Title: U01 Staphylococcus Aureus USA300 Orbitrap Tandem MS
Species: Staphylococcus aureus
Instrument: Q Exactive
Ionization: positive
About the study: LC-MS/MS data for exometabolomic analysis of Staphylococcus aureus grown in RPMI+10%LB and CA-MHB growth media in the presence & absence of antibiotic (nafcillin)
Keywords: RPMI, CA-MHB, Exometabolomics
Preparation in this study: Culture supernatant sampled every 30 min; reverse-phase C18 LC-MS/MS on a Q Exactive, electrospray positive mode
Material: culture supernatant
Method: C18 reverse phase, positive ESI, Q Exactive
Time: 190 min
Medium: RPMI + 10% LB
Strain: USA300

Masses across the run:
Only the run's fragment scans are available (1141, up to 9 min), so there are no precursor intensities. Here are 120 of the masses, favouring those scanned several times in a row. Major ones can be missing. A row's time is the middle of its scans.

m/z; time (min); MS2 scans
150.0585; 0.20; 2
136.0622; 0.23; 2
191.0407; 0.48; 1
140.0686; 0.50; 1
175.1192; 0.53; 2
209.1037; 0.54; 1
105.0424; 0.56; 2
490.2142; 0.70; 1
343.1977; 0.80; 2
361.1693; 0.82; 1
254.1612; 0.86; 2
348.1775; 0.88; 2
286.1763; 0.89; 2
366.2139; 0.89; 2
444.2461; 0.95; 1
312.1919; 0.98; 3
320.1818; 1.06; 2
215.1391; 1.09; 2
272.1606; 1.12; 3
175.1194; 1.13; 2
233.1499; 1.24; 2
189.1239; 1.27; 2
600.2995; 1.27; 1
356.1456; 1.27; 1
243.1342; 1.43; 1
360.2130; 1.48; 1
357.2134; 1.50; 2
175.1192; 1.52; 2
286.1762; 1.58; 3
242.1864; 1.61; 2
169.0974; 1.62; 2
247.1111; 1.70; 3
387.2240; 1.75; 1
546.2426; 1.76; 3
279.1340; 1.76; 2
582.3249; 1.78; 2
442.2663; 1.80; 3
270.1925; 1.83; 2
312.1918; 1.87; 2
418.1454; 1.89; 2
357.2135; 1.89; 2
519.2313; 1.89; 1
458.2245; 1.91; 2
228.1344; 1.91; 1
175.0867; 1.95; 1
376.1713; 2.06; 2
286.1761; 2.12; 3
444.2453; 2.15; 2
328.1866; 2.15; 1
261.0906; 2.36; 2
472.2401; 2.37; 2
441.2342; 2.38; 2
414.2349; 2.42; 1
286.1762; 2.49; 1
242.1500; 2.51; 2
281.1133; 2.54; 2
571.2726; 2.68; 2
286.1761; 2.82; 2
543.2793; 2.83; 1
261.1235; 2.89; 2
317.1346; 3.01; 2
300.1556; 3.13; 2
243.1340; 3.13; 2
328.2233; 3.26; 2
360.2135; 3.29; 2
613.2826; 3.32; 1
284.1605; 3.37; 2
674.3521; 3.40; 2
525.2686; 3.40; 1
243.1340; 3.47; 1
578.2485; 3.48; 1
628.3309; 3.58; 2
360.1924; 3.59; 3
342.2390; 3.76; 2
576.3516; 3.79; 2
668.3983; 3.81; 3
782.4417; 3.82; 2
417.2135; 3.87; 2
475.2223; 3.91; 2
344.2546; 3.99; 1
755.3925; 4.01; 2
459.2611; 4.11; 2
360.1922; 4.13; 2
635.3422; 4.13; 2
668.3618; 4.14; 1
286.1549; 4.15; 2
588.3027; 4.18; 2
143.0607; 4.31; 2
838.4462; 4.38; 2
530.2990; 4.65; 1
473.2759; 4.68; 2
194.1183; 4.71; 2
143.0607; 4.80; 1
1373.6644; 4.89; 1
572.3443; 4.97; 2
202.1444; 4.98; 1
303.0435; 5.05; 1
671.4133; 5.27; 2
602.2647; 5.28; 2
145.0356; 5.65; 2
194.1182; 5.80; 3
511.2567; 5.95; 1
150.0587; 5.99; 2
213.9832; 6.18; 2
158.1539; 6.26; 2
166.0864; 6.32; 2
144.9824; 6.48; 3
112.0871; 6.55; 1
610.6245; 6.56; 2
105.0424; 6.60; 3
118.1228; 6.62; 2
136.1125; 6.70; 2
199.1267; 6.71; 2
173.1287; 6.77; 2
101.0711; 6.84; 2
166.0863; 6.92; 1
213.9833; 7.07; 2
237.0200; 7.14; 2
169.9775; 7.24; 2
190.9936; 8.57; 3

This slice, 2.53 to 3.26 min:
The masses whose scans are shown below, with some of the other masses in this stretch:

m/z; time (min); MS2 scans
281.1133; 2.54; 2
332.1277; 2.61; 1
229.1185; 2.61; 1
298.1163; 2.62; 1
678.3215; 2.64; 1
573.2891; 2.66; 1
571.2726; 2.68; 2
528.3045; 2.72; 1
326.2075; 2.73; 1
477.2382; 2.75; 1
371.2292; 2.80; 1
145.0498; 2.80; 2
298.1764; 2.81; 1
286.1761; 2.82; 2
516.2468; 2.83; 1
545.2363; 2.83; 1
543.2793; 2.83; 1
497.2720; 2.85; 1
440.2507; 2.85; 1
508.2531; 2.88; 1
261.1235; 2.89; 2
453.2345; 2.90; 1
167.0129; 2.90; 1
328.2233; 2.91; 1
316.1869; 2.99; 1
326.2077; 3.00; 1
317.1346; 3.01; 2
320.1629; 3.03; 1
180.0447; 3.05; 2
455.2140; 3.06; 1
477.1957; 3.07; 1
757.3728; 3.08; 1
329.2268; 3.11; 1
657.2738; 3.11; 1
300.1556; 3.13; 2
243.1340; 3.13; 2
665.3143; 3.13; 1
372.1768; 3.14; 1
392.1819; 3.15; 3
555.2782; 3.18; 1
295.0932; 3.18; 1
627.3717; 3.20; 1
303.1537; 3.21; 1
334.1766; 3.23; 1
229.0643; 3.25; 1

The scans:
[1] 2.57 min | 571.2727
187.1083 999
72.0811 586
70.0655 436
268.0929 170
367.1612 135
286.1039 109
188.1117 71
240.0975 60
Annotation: Best ion formula, uncertain: C24H39N6O10+.

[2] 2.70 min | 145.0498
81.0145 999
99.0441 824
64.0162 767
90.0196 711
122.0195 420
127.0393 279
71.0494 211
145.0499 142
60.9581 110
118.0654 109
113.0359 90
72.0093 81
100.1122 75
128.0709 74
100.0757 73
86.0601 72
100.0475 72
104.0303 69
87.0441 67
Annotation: The ion is C6H9O4+. Some main peaks are unassigned, so the spectrum may be mixed.

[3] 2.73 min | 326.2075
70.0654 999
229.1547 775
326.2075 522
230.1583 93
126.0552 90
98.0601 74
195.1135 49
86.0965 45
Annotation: [M+H]+ of C16H27N3O4; a weak lead is Pro-Pro-Ile, CCC(C)C(NC(=O)C1CCCN1C(=O)C1CCCN1)C(=O)O or something close to it. Likely class: Polypeptides.
Possible structures for C16H27N3O4 [M+H]+ (probability): Pro-Pro-Ile, CCC(C)C(NC(=O)C1CCCN1C(=O)C1CCCN1)C(=O)O 10% | Pro-Pro-Leu, CC(C)CC(NC(=O)C1CCCN1C(=O)C1CCCN1)C(=O)O 8% | other 82%

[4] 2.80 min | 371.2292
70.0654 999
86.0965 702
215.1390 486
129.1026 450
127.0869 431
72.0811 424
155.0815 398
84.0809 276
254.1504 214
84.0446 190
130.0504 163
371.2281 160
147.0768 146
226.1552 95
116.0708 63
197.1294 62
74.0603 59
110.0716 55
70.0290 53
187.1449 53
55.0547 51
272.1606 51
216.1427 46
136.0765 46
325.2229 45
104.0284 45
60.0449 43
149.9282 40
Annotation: The ion is C17H31N4O5+. A better scan would help confirm this.

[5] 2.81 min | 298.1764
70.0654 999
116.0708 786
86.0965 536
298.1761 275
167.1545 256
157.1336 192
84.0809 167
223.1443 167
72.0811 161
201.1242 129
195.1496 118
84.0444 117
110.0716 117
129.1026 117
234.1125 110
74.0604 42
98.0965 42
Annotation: Best ion formula, uncertain: C14H24N3O4+.

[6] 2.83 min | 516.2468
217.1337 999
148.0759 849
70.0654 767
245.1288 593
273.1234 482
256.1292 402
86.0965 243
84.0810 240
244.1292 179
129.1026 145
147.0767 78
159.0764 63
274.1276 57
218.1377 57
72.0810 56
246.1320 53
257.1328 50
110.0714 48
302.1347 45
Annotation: Best ion formula, uncertain: C25H34N5O7+.

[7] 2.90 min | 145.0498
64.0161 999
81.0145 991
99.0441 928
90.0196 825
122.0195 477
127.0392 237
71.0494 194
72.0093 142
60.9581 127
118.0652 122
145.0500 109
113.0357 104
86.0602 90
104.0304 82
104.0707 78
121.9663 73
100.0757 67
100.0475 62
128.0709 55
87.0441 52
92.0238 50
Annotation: The ion is C6H9O4+. Some main peaks are unassigned, so the spectrum may be mixed.

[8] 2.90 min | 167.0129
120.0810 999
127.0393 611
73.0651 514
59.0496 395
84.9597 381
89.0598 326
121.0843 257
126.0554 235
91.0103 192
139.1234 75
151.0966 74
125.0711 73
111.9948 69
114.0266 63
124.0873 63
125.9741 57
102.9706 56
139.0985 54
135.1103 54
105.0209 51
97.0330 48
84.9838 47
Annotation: By mass alone: 59.0496 C3H7O+.

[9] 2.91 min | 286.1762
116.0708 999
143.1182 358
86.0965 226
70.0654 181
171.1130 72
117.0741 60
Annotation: [M+H]+ of C13H23N3O4; a weak lead is Ala-Val-Pro, CC(N)C(=O)NC(C(=O)N1CCCC1C(=O)O)C(C)C or something close to it. Likely class: Carboxylic acids and derivatives.

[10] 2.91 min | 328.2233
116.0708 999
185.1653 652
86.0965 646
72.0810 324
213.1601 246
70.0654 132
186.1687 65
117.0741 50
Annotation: Ion C16H30N3O4+, likely [M+H]+ of C16H29N3O4; structure open. Likely class: Carboxylic acids and derivatives.
Possible structures for C16H29N3O4 [M+H]+ (probability): Ile-Val-Pro, CCC(C)C(N)C(=O)NC(C(=O)N1CCCC1C(=O)O)C(C)C 10% | Val-Ile-Pro, CCC(C)C(NC(=O)C(N)C(C)C)C(=O)N1CCCC1C(=O)O 8% | Leu-Val-Pro, CC(C)CC(N)C(=O)NC(C(=O)N1CCCC1C(=O)O)C(C)C 6% | Val-Leu-Pro, CC(C)CC(NC(=O)C(N)C(C)C)C(=O)N1CCCC1C(=O)O 4% | other 72%

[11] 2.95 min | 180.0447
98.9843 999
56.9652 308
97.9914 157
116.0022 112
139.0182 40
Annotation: Likely calcium adduct ion: CaC6H10N3O+.

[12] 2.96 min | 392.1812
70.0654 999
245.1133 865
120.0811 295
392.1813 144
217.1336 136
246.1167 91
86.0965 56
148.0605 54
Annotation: Ion C19H26N3O6+, likely [M+H]+ of C19H25N3O6; structure open.
Possible structures for C19H25N3O6 [M+H]+ (probability): Pro-Phe-Glu, O=C(O)CCC(NC(=O)C(Cc1ccccc1)NC(=O)C1CCCN1)C(=O)O 9% | Pro-Glu-Phe, O=C(O)CCC(NC(=O)C1CCCN1)C(=O)NC(Cc1ccccc1)C(=O)O 9% | COC(=O)C(CC(=O)O)NC(=O)C1CCCN1C(=O)C(N)Cc1ccccc1 (in silico) 3% | other 79%

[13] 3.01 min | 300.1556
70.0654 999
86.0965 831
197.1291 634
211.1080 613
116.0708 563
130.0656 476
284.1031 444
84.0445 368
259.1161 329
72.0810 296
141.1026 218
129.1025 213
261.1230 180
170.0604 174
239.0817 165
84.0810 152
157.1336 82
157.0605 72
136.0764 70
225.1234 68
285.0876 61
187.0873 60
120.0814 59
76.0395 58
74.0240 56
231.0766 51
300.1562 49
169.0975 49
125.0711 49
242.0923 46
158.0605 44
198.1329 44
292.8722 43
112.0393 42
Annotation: Best ion formula, uncertain: C13H22N3O5+.

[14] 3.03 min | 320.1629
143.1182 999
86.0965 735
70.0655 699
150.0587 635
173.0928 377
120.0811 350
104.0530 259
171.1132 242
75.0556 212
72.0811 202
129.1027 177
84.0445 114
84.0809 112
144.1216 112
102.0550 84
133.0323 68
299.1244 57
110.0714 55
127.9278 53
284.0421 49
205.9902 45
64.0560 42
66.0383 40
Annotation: Best ion formula, uncertain: C16H22N3O4+.
Possible structures for C16H21N3O4 [M+H]+ (probability): Pro-Gly-Phe, O=C(CNC(=O)C1CCCN1)NC(Cc1ccccc1)C(=O)O 13% | Phe-Pro-Gly, NC(Cc1ccccc1)C(=O)N1CCCC1C(=O)NCC(=O)O 8% | Gly-Pro-Phe, NCC(=O)N1CCCC1C(=O)NC(Cc1ccccc1)C(=O)O 6% | other 73%

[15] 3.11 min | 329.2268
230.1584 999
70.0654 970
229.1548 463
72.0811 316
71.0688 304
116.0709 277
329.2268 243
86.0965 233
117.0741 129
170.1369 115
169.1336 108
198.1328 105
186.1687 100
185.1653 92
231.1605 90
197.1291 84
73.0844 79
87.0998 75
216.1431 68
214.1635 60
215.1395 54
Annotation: The ion is C16H30N3O4+. Likely class: Carboxylic acids and derivatives. What was isolated is the M+1 isotope of that ion.

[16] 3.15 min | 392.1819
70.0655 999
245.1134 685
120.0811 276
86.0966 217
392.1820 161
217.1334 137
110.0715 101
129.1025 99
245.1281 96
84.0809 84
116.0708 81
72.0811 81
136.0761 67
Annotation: Ion C19H26N3O6+, likely [M+H]+ of C19H25N3O6; structure open.
Possible structures for C19H25N3O6 [M+H]+ (probability): Pro-Phe-Glu, O=C(O)CCC(NC(=O)C(Cc1ccccc1)NC(=O)C1CCCN1)C(=O)O 9% | Pro-Glu-Phe, O=C(O)CCC(NC(=O)C1CCCN1)C(=O)NC(Cc1ccccc1)C(=O)O 9% | COC(=O)C(CC(=O)O)NC(=O)C1CCCN1C(=O)C(N)Cc1ccccc1 (in silico) 3% | other 79%

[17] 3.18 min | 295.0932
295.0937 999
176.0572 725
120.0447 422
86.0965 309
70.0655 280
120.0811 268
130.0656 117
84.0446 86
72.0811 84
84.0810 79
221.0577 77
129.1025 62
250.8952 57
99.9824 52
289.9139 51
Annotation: Formula candidates: C14H19N2OS2+, score 0.52. Top candidate: [M+H]+ of C14H18N2OS2. By mass alone: 130.0656 C9H8N+, 120.0811 C8H10N+, 86.0965 C5H12N+, 84.0446 C4H6NO+, 70.0655 C4H8N+.

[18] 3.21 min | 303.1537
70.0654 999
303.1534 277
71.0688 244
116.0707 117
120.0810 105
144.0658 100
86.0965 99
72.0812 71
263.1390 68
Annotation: By mass alone: 144.0658 C6H10NO3+, 120.0810 C8H10N+, 116.0707 C5H10NO2+, 86.0965 C5H12N+, 70.0654 C4H8N+.

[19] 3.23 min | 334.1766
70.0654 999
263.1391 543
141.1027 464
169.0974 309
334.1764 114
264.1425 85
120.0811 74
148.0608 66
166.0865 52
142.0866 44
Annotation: Likely Ala-Pro-Phe, CC(N)C(=O)N1CCCC1C(=O)NC(Cc1ccccc1)C(=O)O or a close isomer (C17H23N3O4, [M+H]+). Likely class: Polypeptides.

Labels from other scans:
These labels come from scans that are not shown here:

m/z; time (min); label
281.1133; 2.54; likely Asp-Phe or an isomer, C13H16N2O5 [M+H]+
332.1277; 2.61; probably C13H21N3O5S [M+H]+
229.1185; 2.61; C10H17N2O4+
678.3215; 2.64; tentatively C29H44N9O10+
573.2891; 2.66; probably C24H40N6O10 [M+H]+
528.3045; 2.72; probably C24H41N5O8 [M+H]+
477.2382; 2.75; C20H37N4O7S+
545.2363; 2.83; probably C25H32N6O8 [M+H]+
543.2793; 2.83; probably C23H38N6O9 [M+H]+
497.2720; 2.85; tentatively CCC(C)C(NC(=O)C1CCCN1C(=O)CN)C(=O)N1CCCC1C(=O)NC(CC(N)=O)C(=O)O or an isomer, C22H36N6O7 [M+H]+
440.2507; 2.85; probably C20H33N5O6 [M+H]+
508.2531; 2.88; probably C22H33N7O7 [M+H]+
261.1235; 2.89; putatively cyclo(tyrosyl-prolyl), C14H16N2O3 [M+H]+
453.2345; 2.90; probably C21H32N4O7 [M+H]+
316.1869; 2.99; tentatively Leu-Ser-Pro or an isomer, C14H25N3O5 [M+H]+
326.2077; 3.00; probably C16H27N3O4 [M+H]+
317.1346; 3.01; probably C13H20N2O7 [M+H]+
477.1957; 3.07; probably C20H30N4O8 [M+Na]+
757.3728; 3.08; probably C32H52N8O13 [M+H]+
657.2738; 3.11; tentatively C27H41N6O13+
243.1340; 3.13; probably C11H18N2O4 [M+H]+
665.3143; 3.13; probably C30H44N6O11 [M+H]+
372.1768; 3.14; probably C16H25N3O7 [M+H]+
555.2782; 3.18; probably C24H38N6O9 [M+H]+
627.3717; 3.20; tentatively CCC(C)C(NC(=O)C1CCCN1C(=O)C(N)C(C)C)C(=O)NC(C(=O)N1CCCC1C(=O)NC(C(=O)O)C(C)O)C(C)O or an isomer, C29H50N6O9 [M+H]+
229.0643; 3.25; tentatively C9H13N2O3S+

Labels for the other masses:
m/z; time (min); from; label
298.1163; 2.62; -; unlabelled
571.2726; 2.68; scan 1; tentatively C24H39N6O10+
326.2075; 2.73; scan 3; tentatively Pro-Pro-Ile or an isomer, C16H27N3O4 [M+H]+
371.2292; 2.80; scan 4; probably C17H31N4O5+
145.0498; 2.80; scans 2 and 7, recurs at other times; probably C6H9O4+ (the spectrum may be mixed) (perhaps background, or a peak's tail)
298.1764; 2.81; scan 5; tentatively C14H24N3O4+
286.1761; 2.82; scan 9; tentatively Ala-Val-Pro or an isomer, C13H23N3O4 [M+H]+
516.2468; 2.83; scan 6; tentatively C25H34N5O7+
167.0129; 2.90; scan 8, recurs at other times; unlabelled (perhaps background, or a peak's tail)
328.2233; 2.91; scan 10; probably C16H29N3O4 [M+H]+
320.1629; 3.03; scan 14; tentatively C16H22N3O4+
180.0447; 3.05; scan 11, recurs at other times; probably a calcium adduct ion (perhaps background, or a peak's tail)
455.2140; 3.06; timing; probably [M+H]+ of the molecule that gives 477.1957 (C20H30N4O8)
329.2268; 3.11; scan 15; perhaps an isotope peak of C16H30N3O4+
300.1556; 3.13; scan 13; tentatively C13H22N3O5+
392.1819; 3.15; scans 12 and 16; probably C19H25N3O6 [M+H]+
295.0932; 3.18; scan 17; unlabelled
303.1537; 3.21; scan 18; unlabelled
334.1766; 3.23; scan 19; likely Ala-Pro-Phe or an isomer, C17H23N3O4 [M+H]+

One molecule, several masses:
- At 3.07 min, 2 masses probably come from one molecule, C20H30N4O8: 477.1957 [M+Na]+ and 455.2140 [M+H]+.